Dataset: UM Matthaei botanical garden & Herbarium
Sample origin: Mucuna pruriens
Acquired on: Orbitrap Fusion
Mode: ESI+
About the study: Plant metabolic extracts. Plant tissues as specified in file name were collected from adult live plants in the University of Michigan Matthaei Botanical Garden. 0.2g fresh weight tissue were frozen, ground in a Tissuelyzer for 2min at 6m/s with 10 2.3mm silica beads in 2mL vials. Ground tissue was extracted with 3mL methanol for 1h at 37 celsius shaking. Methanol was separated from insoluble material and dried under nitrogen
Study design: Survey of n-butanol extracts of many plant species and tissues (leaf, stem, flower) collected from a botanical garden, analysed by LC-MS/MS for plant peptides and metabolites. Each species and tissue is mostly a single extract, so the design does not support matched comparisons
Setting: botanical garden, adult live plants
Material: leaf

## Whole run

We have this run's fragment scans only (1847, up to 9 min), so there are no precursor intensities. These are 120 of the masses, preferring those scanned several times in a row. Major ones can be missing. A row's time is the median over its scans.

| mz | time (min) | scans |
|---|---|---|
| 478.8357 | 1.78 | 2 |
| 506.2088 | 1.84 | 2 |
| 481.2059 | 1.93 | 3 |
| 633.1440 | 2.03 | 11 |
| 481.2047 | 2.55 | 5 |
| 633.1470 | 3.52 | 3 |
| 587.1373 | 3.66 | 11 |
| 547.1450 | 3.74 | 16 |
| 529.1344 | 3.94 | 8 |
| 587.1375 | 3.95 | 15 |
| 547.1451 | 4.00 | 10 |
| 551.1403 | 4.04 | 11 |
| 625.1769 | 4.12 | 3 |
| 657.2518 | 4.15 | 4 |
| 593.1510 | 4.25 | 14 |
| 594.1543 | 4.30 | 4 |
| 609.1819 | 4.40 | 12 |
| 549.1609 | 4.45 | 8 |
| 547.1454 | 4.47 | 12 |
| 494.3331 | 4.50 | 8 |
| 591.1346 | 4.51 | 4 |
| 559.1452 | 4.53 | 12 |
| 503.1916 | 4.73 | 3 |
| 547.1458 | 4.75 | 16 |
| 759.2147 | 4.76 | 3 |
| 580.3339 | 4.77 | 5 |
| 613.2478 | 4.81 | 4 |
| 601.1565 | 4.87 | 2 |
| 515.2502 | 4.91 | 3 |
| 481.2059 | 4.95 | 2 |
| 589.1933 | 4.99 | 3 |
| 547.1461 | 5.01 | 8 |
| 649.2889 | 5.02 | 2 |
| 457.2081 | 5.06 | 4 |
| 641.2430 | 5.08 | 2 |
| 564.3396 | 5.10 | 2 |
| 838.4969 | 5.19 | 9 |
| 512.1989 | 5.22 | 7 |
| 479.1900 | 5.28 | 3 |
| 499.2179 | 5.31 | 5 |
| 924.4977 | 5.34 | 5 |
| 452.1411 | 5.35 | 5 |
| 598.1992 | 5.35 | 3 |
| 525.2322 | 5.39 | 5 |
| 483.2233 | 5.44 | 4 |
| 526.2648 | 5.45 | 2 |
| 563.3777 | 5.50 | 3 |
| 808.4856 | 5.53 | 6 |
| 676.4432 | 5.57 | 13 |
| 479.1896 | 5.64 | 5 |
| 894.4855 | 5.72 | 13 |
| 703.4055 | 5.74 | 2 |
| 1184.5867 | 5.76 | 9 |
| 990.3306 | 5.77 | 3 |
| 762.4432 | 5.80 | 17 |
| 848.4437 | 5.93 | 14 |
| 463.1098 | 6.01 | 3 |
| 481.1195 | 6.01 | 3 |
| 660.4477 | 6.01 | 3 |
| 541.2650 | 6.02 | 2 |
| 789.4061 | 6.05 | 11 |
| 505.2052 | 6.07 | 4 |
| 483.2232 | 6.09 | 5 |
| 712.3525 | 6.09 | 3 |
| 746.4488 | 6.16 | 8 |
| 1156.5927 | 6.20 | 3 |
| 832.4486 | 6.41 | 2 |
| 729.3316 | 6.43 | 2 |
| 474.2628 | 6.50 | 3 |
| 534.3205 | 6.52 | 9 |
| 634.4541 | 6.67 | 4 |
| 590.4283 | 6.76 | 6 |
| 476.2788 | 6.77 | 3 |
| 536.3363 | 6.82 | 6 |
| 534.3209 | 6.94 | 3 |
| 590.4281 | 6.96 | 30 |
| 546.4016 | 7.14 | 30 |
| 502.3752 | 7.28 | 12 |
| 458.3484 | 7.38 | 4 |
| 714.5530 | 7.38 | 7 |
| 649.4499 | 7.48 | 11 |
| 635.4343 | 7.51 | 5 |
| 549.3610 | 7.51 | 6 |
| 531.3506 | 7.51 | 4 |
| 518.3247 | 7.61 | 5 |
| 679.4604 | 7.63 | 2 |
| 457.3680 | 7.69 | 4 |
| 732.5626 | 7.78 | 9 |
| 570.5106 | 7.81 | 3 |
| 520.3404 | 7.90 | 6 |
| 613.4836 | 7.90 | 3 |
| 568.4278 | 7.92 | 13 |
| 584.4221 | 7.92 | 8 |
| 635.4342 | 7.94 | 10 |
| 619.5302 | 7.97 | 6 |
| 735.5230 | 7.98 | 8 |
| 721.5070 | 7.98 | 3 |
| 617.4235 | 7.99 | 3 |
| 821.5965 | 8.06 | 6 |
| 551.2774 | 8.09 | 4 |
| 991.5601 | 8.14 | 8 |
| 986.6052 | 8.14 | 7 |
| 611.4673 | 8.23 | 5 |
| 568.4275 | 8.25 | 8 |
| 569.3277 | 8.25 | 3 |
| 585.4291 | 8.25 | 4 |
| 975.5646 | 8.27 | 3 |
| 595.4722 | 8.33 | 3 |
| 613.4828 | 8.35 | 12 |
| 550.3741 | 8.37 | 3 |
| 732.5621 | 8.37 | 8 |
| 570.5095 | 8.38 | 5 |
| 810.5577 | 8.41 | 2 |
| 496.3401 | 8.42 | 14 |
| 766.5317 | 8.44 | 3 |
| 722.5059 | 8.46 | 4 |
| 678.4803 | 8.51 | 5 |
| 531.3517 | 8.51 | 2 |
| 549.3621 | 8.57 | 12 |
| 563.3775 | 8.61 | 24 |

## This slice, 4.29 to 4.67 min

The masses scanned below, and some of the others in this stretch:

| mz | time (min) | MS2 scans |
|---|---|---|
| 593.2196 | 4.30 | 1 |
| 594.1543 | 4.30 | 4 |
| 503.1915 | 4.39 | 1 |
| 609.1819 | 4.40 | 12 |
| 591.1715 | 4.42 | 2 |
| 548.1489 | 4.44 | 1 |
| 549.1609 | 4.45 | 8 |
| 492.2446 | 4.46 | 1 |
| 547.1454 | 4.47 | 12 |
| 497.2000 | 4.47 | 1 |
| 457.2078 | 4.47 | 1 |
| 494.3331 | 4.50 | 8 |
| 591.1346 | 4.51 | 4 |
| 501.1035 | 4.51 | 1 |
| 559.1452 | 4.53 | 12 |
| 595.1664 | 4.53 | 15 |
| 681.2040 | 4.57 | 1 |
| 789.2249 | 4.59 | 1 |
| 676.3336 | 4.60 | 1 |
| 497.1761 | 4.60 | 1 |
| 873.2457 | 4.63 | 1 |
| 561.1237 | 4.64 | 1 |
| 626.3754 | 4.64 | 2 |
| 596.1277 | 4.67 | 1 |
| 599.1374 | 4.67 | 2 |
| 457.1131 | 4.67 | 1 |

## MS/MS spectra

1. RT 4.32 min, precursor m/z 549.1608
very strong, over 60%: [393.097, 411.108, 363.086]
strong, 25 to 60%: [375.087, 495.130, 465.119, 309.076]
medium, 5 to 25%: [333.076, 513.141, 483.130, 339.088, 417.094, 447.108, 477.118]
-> The ion is C26H29O13+. Class: Flavonoids.
Assigned peaks:
- 309.076: C18H13O5+
- 339.088: C19H15O6+
- 411.108: C22H19O8+
- 447.108: C25H19O8+
- 465.119: C25H21O9+
- 477.118: C26H21O9+
- 483.130: C25H23O10+
- 495.130: C26H23O10+ (3 H2O lost)
- 513.141: C26H25O11+ (2 H2O lost)

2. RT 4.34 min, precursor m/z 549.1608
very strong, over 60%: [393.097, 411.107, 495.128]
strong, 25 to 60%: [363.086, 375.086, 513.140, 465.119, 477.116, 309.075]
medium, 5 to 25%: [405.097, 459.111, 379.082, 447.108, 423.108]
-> The ion is C26H29O13+. Class: Flavonoids.
Assigned peaks:
- 309.075: C18H13O5+
- 405.097: C23H17O7+
- 411.107: C22H19O8+
- 423.108: C23H19O8+
- 447.108: C25H19O8+
- 465.119: C25H21O9+
- 495.128: C26H23O10+ (3 H2O lost)
- 513.140: C26H25O11+ (2 H2O lost)

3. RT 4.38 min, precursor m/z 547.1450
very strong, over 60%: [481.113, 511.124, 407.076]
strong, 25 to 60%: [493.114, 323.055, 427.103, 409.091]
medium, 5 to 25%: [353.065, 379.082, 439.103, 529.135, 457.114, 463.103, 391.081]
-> Ion C26H27O13+, likely [M+H]+ of C26H26O13; structure open. Class: Flavonoids.
Assigned peaks:
- 323.055: C18H11O6+
- 353.065: C19H13O7+
- 379.082: C21H15O7+
- 409.091: C22H17O8+
- 427.103: C22H19O9+
- 439.103: C23H19O9+
- 457.114: C23H21O10+ (C3H6O3 lost)
- 463.103: C25H19O9+
- 481.113: C25H21O10+
- 493.114: C26H21O10+ (3 H2O lost)
- 511.124: C26H23O11+ (2 H2O lost)
- 529.135: C26H25O12+ (H2O lost)
Structure candidates for C26H28O14 [M+H-H2O]+, most likely first:
- Schaftoside, O=c1cc(-c2ccc(O)cc2)oc2c(C3OCC(O)C(O)C3O)c(O)c(C3OC(CO)C(O)C(O)C3O)c(O)c12, p=0.09
- Isoschaftoside, O=c1cc(-c2ccc(O)cc2)oc2c(C3OC(CO)C(O)C(O)C3O)c(O)c(C3OCC(O)C(O)C3O)c(O)c12, p=0.04
- not listed, p=0.87

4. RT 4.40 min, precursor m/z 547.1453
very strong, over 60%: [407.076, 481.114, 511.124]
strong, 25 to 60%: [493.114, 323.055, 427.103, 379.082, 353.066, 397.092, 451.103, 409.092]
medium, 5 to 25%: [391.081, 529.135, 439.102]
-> Ion C26H27O13+, likely [M+H]+ of C26H26O13; structure open. Class: Flavonoids.
Assigned peaks:
- 323.055: C18H11O6+
- 353.066: C19H13O7+
- 379.082: C21H15O7+
- 397.092: C21H17O8+
- 409.092: C22H17O8+
- 427.103: C22H19O9+
- 439.102: C23H19O9+
- 451.103: C24H19O9+
- 481.114: C25H21O10+
- 493.114: C26H21O10+ (3 H2O lost)
- 511.124: C26H23O11+ (2 H2O lost)
- 529.135: C26H25O12+ (H2O lost)
Structure candidates for C26H28O14 [M+H-H2O]+, most likely first:
- Schaftoside, O=c1cc(-c2ccc(O)cc2)oc2c(C3OCC(O)C(O)C3O)c(O)c(C3OC(CO)C(O)C(O)C3O)c(O)c12, p=0.09
- Isoschaftoside, O=c1cc(-c2ccc(O)cc2)oc2c(C3OC(CO)C(O)C(O)C3O)c(O)c(C3OCC(O)C(O)C3O)c(O)c12, p=0.04
- not listed, p=0.87

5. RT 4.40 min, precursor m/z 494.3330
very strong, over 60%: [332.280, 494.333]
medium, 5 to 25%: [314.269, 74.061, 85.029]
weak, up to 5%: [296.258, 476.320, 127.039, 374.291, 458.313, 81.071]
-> Ion C24H48NO9+, likely [M+H]+ of C24H47NO9; structure open. Class: Fatty Acyls.
Assigned peaks:
- 74.061: C3H8NO+
- 85.029: C4H5O2+
- 314.269: C18H36NO3+
- 332.280: C18H38NO4+
- 494.333: C24H48NO9+ precursor

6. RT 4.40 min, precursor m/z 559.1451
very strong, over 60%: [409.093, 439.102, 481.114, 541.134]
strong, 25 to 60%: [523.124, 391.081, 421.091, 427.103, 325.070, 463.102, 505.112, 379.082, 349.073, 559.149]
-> The ion is C27H27O13+.
Assigned peaks:
- 325.070: C18H13O6+
- 379.082: C21H15O7+
- 391.081: C22H15O7+
- 409.093: C22H17O8+
- 421.091: C23H17O8+
- 427.103: C22H19O9+
- 439.102: C23H19O9+
- 463.102: C25H19O9+
- 481.114: C25H21O10+ (C2H6O3 lost)
- 505.112: C27H21O10+ (3 H2O lost)
- 523.124: C27H23O11+ (2 H2O lost)
- 541.134: C27H25O12+ (H2O lost)
- 559.149: C27H27O13+ precursor

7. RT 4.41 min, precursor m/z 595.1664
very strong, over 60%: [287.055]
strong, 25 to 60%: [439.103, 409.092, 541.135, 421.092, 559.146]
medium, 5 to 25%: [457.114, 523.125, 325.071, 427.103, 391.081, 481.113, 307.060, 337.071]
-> The ion is C27H31O15+.
Assigned peaks:
- 287.055: C15H11O6+
- 307.060: C18H11O5+
- 325.071: C18H13O6+
- 337.071: C19H13O6+
- 427.103: C22H19O9+
- 457.114: C23H21O10+
- 481.113: C25H21O10+
- 523.125: C27H23O11+
- 541.135: C27H25O12+ (3 H2O lost)
- 559.146: C27H27O13+ (2 H2O lost)

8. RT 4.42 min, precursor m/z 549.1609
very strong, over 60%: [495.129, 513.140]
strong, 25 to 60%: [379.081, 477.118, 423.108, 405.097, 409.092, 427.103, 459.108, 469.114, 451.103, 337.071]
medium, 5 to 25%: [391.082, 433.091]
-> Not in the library, but it fragments like Isoviolanthin (CC1OC(c2c(O)c(C3OC(CO)C(O)C(O)C3O)c3oc(-c4ccc(O)cc4)cc(=O)c3c2O)C(O)C(O)C1O) offset by -30.0106 = -CH2O. Likely C26H28O13, observed as [M+H]+. Treat the relationship as a lead only.
Assigned peaks:
- 337.071: C19H13O6+
- 405.097: C23H17O7+
- 423.108: C23H19O8+
- 427.103: C22H19O9+
- 433.091: C24H17O8+
- 451.103: C24H19O9+
- 459.108: C26H19O8+
- 469.114: C24H21O10+
- 477.118: C26H21O9+
- 495.129: C26H23O10+ (3 H2O lost)
- 513.140: C26H25O11+ (2 H2O lost)

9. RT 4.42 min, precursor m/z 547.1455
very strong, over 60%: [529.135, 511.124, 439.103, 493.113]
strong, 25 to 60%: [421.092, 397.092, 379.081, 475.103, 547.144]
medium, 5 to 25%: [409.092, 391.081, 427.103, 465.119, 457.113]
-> The ion is C26H27O13+. Class: Flavonoids.
Assigned peaks:
- 379.081: C21H15O7+
- 397.092: C21H17O8+
- 409.092: C22H17O8+
- 421.092: C23H17O8+
- 427.103: C22H19O9+
- 439.103: C23H19O9+
- 457.113: C23H21O10+ (C3H6O3 lost)
- 465.119: C25H21O9+
- 475.103: C26H19O9+
- 493.113: C26H21O10+ (3 H2O lost)
- 511.124: C26H23O11+ (2 H2O lost)
- 529.135: C26H25O12+ (H2O lost)
- 547.144: C26H27O13+ precursor

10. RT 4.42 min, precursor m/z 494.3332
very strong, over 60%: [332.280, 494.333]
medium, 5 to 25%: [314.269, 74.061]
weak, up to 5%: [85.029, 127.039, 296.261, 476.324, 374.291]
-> Ion C24H48NO9+, likely [M+H]+ of C24H47NO9; structure open.
Assigned peaks:
- 74.061: C3H8NO+
- 85.029: C4H5O2+
- 314.269: C18H36NO3+
- 332.280: C18H38NO4+
- 494.333: C24H48NO9+ precursor

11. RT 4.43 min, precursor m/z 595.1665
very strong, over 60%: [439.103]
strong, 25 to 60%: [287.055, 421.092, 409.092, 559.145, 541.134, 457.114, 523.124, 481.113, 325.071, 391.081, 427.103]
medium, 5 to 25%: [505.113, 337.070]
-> Level 2: Vicenin 2 | C27H30O15 | [M+H]+ | OC1C(CO)OC(c2c(O)c(C3OC(CO)C(O)C(O)C3O)c(O)c3c(=O)cc(-c4ccc(O)cc4)oc23)C(O)C1O. Class: Phenylpropanoids and polyketides / Flavonoids.
Assigned peaks:
- 287.055: C15H11O6+
- 325.071: C18H13O6+
- 337.070: C19H13O6+
- 427.103: C22H19O9+
- 457.114: C23H21O10+
- 481.113: C25H21O10+
- 505.113: C27H21O10+
- 523.124: C27H23O11+
- 541.134: C27H25O12+ (3 H2O lost)
- 559.145: C27H27O13+ (2 H2O lost)

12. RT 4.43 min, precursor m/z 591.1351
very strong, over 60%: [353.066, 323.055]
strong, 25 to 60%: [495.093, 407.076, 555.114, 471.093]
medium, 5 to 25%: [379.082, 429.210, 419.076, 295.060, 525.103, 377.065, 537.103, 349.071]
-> Ion C27H27O15+, likely [M+H]+ of C27H26O15; structure open.
Assigned peaks:
- 295.060: C17H11O5+
- 323.055: C18H11O6+
- 349.071: C20H13O6+
- 353.066: C19H13O7+
- 377.065: C21H13O7+
- 379.082: C21H15O7+
- 407.076: C22H15O8+
- 471.093: C23H19O11+
- 495.093: C25H19O11+
- 525.103: C26H21O12+
- 537.103: C27H21O12+ (3 H2O lost)
- 555.114: C27H23O13+ (2 H2O lost)

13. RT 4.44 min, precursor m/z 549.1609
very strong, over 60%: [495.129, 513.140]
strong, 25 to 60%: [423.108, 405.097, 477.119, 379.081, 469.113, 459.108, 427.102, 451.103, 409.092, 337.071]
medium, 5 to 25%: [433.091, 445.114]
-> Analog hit: Isoviolanthin | CC1OC(c2c(O)c(C3OC(CO)C(O)C(O)C3O)c3oc(-c4ccc(O)cc4)cc(=O)c3c2O)C(O)C(O)C1O | [M+H]+ | delta -30.0106 | -CH2O. Formula C26H28O13, [M+H]+. The scaffold is a hypothesis.
Assigned peaks:
- 337.071: C19H13O6+
- 405.097: C23H17O7+
- 423.108: C23H19O8+
- 427.102: C22H19O9+
- 433.091: C24H17O8+
- 445.114: C22H21O10+
- 451.103: C24H19O9+
- 459.108: C26H19O8+
- 469.113: C24H21O10+
- 477.119: C26H21O9+
- 495.129: C26H23O10+ (3 H2O lost)
- 513.140: C26H25O11+ (2 H2O lost)

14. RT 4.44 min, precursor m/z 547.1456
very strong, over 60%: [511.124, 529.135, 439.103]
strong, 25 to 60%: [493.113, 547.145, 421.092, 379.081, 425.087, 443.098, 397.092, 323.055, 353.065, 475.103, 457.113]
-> Ion C26H27O13+, likely [M+H]+ of C26H26O13; structure open. Class: Flavonoids.
Assigned peaks:
- 323.055: C18H11O6+
- 353.065: C19H13O7+
- 379.081: C21H15O7+
- 397.092: C21H17O8+
- 421.092: C23H17O8+
- 425.087: C22H17O9+
- 439.103: C23H19O9+
- 443.098: C22H19O10+
- 457.113: C23H21O10+ (C3H6O3 lost)
- 475.103: C26H19O9+
- 493.113: C26H21O10+ (3 H2O lost)
- 511.124: C26H23O11+ (2 H2O lost)
- 529.135: C26H25O12+ (H2O lost)
- 547.145: C26H27O13+ precursor
Structure candidates for C26H28O14 [M+H-H2O]+, most likely first:
- Schaftoside, O=c1cc(-c2ccc(O)cc2)oc2c(C3OCC(O)C(O)C3O)c(O)c(C3OC(CO)C(O)C(O)C3O)c(O)c12, p=0.09
- Isoschaftoside, O=c1cc(-c2ccc(O)cc2)oc2c(C3OC(CO)C(O)C(O)C3O)c(O)c(C3OCC(O)C(O)C3O)c(O)c12, p=0.04
- not listed, p=0.87

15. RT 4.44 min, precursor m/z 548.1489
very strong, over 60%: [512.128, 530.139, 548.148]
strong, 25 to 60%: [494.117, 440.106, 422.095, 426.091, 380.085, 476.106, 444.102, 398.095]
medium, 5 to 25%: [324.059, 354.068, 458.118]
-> The ion is C26H27O13+. The selected precursor is its M+1 isotope peak.

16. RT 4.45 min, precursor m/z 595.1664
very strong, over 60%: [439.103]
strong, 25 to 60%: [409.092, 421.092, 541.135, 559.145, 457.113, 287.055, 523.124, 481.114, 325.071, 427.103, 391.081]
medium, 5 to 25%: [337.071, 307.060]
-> The ion is C27H31O15+.
Assigned peaks:
- 287.055: C15H11O6+
- 307.060: C18H11O5+
- 325.071: C18H13O6+
- 337.071: C19H13O6+
- 427.103: C22H19O9+
- 457.113: C23H21O10+
- 481.114: C25H21O10+
- 523.124: C27H23O11+
- 541.135: C27H25O12+ (3 H2O lost)
- 559.145: C27H27O13+ (2 H2O lost)

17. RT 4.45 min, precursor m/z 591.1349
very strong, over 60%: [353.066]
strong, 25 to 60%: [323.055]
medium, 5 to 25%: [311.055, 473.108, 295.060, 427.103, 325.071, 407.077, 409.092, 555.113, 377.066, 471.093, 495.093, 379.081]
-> Ion C27H27O15+, likely [M+H]+ of C27H26O15; structure open.
Assigned peaks:
- 295.060: C17H11O5+
- 311.055: C17H11O6+
- 323.055: C18H11O6+
- 325.071: C18H13O6+
- 353.066: C19H13O7+
- 377.066: C21H13O7+
- 379.081: C21H15O7+
- 407.077: C22H15O8+
- 409.092: C22H17O8+
- 427.103: C22H19O9+
- 471.093: C23H19O11+
- 473.108: C23H21O11+
- 495.093: C25H19O11+
- 555.113: C27H23O13+ (2 H2O lost)

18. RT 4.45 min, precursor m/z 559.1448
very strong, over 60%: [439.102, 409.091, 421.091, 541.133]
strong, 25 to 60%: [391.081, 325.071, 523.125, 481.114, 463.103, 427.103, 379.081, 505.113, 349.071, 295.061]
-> The ion is C27H27O13+.
Assigned peaks:
- 295.061: C17H11O5+
- 325.071: C18H13O6+
- 349.071: C20H13O6+
- 379.081: C21H15O7+
- 391.081: C22H15O7+
- 409.091: C22H17O8+
- 421.091: C23H17O8+
- 427.103: C22H19O9+
- 439.102: C23H19O9+
- 463.103: C25H19O9+
- 481.114: C25H21O10+ (C2H6O3 lost)
- 505.113: C27H21O10+ (3 H2O lost)
- 523.125: C27H23O11+ (2 H2O lost)
- 541.133: C27H25O12+ (H2O lost)

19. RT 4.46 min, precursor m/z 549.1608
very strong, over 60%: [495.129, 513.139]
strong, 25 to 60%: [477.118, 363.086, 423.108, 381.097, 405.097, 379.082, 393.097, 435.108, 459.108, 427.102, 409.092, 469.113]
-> Ion C26H29O13+, likely [M+H]+ of C26H28O13; structure open. Class: Flavonoids.
Assigned peaks:
- 381.097: C21H17O7+
- 405.097: C23H17O7+
- 423.108: C23H19O8+
- 427.102: C22H19O9+
- 435.108: C24H19O8+
- 459.108: C26H19O8+
- 469.113: C24H21O10+
- 477.118: C26H21O9+
- 495.129: C26H23O10+ (3 H2O lost)
- 513.139: C26H25O11+ (2 H2O lost)
Structure candidates for C26H28O13 [M+H]+, most likely first:
- CC1OC(c2c(O)c(C3OCC(O)C(O)C3O)c3oc(-c4ccc(O)cc4)cc(=O)c3c2O)C(O)C(O)C1O (in silico), p=0.08
- CC1OC(c2c(O)c(C3OCC(O)C(O)C3O)c(O)c3c(=O)cc(-c4ccc(O)cc4)oc23)C(O)C(O)C1O (in silico), p=0.04
- not listed, p=0.88

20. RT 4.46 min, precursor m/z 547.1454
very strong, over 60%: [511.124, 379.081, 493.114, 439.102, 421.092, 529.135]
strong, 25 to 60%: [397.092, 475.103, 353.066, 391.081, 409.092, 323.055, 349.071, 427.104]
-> The ion is C26H27O13+. Class: Flavonoids.
Assigned peaks:
- 323.055: C18H11O6+
- 349.071: C20H13O6+
- 353.066: C19H13O7+
- 379.081: C21H15O7+
- 397.092: C21H17O8+
- 409.092: C22H17O8+
- 421.092: C23H17O8+
- 427.104: C22H19O9+
- 439.102: C23H19O9+
- 475.103: C26H19O9+
- 493.114: C26H21O10+ (3 H2O lost)
- 511.124: C26H23O11+ (2 H2O lost)
- 529.135: C26H25O12+ (H2O lost)

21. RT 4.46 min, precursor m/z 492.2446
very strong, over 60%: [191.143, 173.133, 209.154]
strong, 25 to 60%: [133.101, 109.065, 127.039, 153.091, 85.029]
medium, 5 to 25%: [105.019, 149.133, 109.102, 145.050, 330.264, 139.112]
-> Ion C22H38NO11+, likely [M+NH4]+ of C22H34O11; structure open.
Assigned peaks:
- 85.029: C4H5O2+
- 105.019: C3H5O4+
- 109.065: C7H9O+
- 109.102: C8H13+
- 127.039: C6H7O3+
- 133.101: C10H13+
- 139.112: C9H15O+
- 145.050: C6H9O4+
- 149.133: C11H17+
- 153.091: C9H13O2+
- 173.133: C13H17+
- 191.143: C13H19O+
- 209.154: C13H21O2+
- 330.264: C18H36NO4+

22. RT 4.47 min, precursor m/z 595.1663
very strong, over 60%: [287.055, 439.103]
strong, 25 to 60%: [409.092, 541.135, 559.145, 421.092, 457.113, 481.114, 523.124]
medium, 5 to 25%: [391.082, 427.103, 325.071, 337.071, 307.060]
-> The ion is C27H31O15+.
Assigned peaks:
- 287.055: C15H11O6+
- 307.060: C18H11O5+
- 325.071: C18H13O6+
- 337.071: C19H13O6+
- 427.103: C22H19O9+
- 457.113: C23H21O10+
- 481.114: C25H21O10+
- 523.124: C27H23O11+
- 541.135: C27H25O12+ (3 H2O lost)
- 559.145: C27H27O13+ (2 H2O lost)

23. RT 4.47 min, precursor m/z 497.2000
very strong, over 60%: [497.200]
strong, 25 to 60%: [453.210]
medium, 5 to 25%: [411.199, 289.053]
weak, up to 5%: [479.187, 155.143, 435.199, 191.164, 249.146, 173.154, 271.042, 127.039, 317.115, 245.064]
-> Comes out with scan 21, and together they fit one molecule, C22H34O11, as [M+NH4]+ there and [M+Na]+ here. That would make the ion C22H34NaO11+.
Assigned peaks:
- 127.039: C6H7O3+
- 155.143: C10H19O+
- 173.154: C10H21O2+
- 191.164: C10H23O3+
- 249.146: C13H22NaO3+
- 271.042: C9H12NaO8+
- 289.053: C9H14NaO9+
- 411.199: C19H32NaO8+ (C3H2O3 lost)
- 435.199: C21H32NaO8+ (CH2O3 lost)
- 453.210: C21H34NaO9+ (CO2 lost)
- 497.200: C22H34NaO11+ precursor

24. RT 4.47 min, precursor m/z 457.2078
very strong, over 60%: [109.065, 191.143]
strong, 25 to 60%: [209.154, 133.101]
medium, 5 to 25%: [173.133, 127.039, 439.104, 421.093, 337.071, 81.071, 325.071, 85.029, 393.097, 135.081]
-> Comes out with scan 21, and together they fit one molecule, C22H34O11, as [M+NH4]+ there and [M+H-H2O]+ here. That would make the ion C22H33O10+.
Assigned peaks:
- 81.071: C6H9+
- 85.029: C4H5O2+
- 109.065: C7H9O+
- 127.039: C6H7O3+
- 133.101: C10H13+
- 135.081: C9H11O+
- 173.133: C13H17+
- 191.143: C13H19O+
- 209.154: C13H21O2+
Structure candidates for C22H32O10 [M+H]+, most likely first:
- CC1=CC(=O)CC(C)(C)C1C=CC(C)OC1OC(COC(=O)CC(=O)O)C(O)C(O)C1O (in silico), p=0.08
- CC(=O)C=CC1=C(C)CC(OC2OC(COC(=O)CC(=O)O)C(O)C(O)C2O)CC1(C)C (in silico), p=0.04
- not listed, p=0.88

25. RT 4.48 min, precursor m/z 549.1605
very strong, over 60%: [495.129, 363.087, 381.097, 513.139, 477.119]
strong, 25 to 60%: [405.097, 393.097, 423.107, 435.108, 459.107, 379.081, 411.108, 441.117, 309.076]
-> Ion C26H29O13+, likely [M+H]+ of C26H28O13; structure open. Class: Flavonoids.
Assigned peaks:
- 309.076: C18H13O5+
- 381.097: C21H17O7+
- 405.097: C23H17O7+
- 411.108: C22H19O8+
- 423.107: C23H19O8+
- 435.108: C24H19O8+
- 459.107: C26H19O8+
- 477.119: C26H21O9+
- 495.129: C26H23O10+ (3 H2O lost)
- 513.139: C26H25O11+ (2 H2O lost)
Structure candidates for C26H28O13 [M+H]+, most likely first:
- Chrysin 6-C-arabinoside 8-C-glucoside, O=c1cc(-c2ccccc2)oc2c(C3OC(CO)C(O)C(O)C3O)c(O)c(C3OCC(O)C(O)C3O)c(O)c12, p=0.12
- Chrysin 6-C-glucoside 8-C-arabinoside, O=c1cc(-c2ccccc2)oc2c(C3OCC(O)C(O)C3O)c(O)c(C3OC(CO)C(O)C(O)C3O)c(O)c12, p=0.11
- O=c1cc(-c2ccccc2)oc2c(C3OC(CO)C(O)C3O)c(O)c(C3OC(CO)C(O)C(O)C3O)c(O)c12, p=0.06
- O=c1cc(-c2ccccc2)oc2c(C3OC(CO)C(O)C(O)C3O)c(O)c(C3OC(CO)C(O)C3O)c(O)c12, p=0.06
- not listed, p=0.65

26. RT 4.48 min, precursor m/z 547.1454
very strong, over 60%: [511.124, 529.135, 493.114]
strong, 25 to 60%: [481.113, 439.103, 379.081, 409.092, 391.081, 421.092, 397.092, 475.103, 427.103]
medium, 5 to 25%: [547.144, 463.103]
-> The ion is C26H27O13+. Class: Flavonoids.
Assigned peaks:
- 379.081: C21H15O7+
- 397.092: C21H17O8+
- 409.092: C22H17O8+
- 421.092: C23H17O8+
- 427.103: C22H19O9+
- 439.103: C23H19O9+
- 463.103: C25H19O9+
- 475.103: C26H19O9+
- 481.113: C25H21O10+
- 493.114: C26H21O10+ (3 H2O lost)
- 511.124: C26H23O11+ (2 H2O lost)
- 529.135: C26H25O12+ (H2O lost)
- 547.144: C26H27O13+ precursor

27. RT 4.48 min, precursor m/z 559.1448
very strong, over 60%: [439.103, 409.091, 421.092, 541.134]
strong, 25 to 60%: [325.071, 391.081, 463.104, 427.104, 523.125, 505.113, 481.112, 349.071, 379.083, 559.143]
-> The ion is C27H27O13+. This ion alone may not settle the call.
Assigned peaks:
- 325.071: C18H13O6+
- 349.071: C20H13O6+
- 379.083: C21H15O7+
- 391.081: C22H15O7+
- 421.092: C23H17O8+
- 427.104: C22H19O9+
- 439.103: C23H19O9+
- 463.104: C25H19O9+
- 481.112: C25H21O10+ (C2H6O3 lost)
- 505.113: C27H21O10+ (3 H2O lost)
- 523.125: C27H23O11+ (2 H2O lost)
- 541.134: C27H25O12+ (H2O lost)
- 559.143: C27H27O13+ precursor

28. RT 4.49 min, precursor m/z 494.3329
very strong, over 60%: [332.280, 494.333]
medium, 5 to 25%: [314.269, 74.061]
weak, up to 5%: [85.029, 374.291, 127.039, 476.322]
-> The ion is C24H48NO9+. Class: Fatty Acyls.
Assigned peaks:
- 74.061: C3H8NO+
- 85.029: C4H5O2+
- 314.269: C18H36NO3+
- 332.280: C18H38NO4+
- 494.333: C24H48NO9+ precursor

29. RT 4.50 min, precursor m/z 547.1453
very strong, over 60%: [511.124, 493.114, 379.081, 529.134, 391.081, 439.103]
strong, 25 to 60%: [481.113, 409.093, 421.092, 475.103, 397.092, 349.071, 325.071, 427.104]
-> The ion is C26H27O13+. Class: Flavonoids.
Assigned peaks:
- 325.071: C18H13O6+
- 349.071: C20H13O6+
- 379.081: C21H15O7+
- 397.092: C21H17O8+
- 409.093: C22H17O8+
- 421.092: C23H17O8+
- 427.104: C22H19O9+
- 439.103: C23H19O9+
- 475.103: C26H19O9+
- 481.113: C25H21O10+
- 493.114: C26H21O10+ (3 H2O lost)
- 511.124: C26H23O11+ (2 H2O lost)
- 529.134: C26H25O12+ (H2O lost)

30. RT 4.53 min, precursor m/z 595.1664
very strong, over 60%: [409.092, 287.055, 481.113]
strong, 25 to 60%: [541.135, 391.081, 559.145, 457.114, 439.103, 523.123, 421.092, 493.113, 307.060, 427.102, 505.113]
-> The ion is C27H31O15+.
Assigned peaks:
- 287.055: C15H11O6+
- 307.060: C18H11O5+
- 427.102: C22H19O9+
- 457.114: C23H21O10+
- 481.113: C25H21O10+
- 493.113: C26H21O10+
- 505.113: C27H21O10+
- 523.123: C27H23O11+
- 541.135: C27H25O12+ (3 H2O lost)
- 559.145: C27H27O13+ (2 H2O lost)

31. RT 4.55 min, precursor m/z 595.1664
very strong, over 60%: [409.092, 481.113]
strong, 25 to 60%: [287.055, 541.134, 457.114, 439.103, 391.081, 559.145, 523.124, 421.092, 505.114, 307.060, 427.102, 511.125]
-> The ion is C27H31O15+.
Assigned peaks:
- 287.055: C15H11O6+
- 307.060: C18H11O5+
- 427.102: C22H19O9+
- 457.114: C23H21O10+
- 481.113: C25H21O10+
- 505.114: C27H21O10+
- 511.125: C26H23O11+
- 523.124: C27H23O11+
- 541.134: C27H25O12+ (3 H2O lost)
- 559.145: C27H27O13+ (2 H2O lost)

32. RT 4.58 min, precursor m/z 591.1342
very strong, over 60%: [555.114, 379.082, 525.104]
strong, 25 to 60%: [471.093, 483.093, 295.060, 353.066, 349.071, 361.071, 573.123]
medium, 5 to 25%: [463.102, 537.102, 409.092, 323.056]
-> Ion C27H27O15+, likely [M+H]+ of C27H26O15; structure open.
Assigned peaks:
- 295.060: C17H11O5+
- 323.056: C18H11O6+
- 349.071: C20H13O6+
- 353.066: C19H13O7+
- 361.071: C21H13O6+
- 379.082: C21H15O7+
- 409.092: C22H17O8+
- 463.102: C25H19O9+
- 471.093: C23H19O11+
- 483.093: C24H19O11+
- 525.104: C26H21O12+
- 537.102: C27H21O12+ (3 H2O lost)
- 555.114: C27H23O13+ (2 H2O lost)
- 573.123: C27H25O14+ (H2O lost)

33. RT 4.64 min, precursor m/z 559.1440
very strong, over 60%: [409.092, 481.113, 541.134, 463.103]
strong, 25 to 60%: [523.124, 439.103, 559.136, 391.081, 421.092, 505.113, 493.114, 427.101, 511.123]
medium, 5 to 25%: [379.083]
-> The ion is C27H27O13+.
Assigned peaks:
- 379.083: C21H15O7+
- 391.081: C22H15O7+
- 409.092: C22H17O8+
- 421.092: C23H17O8+
- 439.103: C23H19O9+
- 463.103: C25H19O9+
- 481.113: C25H21O10+ (C2H6O3 lost)
- 493.114: C26H21O10+
- 505.113: C27H21O10+ (3 H2O lost)
- 511.123: C26H23O11+ (CH4O2 lost)
- 523.124: C27H23O11+ (2 H2O lost)
- 541.134: C27H25O12+ (H2O lost)

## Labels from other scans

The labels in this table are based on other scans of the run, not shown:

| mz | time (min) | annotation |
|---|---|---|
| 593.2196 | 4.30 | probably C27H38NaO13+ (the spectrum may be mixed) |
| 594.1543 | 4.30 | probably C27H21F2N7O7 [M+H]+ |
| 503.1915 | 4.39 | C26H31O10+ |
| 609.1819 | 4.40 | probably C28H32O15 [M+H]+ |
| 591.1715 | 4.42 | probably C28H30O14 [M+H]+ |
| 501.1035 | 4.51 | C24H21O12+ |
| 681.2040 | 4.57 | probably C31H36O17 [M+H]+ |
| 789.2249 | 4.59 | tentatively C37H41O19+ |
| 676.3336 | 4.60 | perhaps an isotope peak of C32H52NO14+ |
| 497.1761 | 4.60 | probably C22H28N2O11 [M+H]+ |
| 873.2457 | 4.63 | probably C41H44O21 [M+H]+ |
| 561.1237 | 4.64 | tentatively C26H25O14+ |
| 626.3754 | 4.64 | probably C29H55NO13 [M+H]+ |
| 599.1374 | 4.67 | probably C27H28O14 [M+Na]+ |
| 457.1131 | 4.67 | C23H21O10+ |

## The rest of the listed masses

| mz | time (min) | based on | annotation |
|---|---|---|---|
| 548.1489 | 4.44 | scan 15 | perhaps an isotope peak of C26H27O13+ |
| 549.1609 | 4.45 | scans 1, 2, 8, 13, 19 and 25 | probably C26H28O13 [M+H]+ |
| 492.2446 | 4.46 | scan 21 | probably C22H34O11 [M+NH4]+ |
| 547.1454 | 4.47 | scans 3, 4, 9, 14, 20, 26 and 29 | probably C26H26O13 [M+H]+ |
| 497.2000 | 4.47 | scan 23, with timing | probably [M+Na]+ of the molecule that gives 492.2446 (C22H34O11) |
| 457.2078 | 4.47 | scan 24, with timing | probably [M+H-H2O]+ of the molecule that gives 492.2446 (C22H34O11) |
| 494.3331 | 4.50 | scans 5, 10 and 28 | probably C24H47NO9 [M+H]+ |
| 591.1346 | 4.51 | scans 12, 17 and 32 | probably C27H26O15 [M+H]+ |
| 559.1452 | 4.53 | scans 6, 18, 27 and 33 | C27H27O13+ |
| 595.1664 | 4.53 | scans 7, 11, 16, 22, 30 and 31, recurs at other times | putatively Vicenin 2, C27H30O15 [M+H]+ (perhaps background, or a peak's tail) |
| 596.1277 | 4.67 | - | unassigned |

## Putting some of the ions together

- At 4.46 min, 3 masses probably come from one molecule, C22H34O11: 492.2446 [M+NH4]+, 497.2000 [M+Na]+ and 457.2078 [M+H-H2O]+.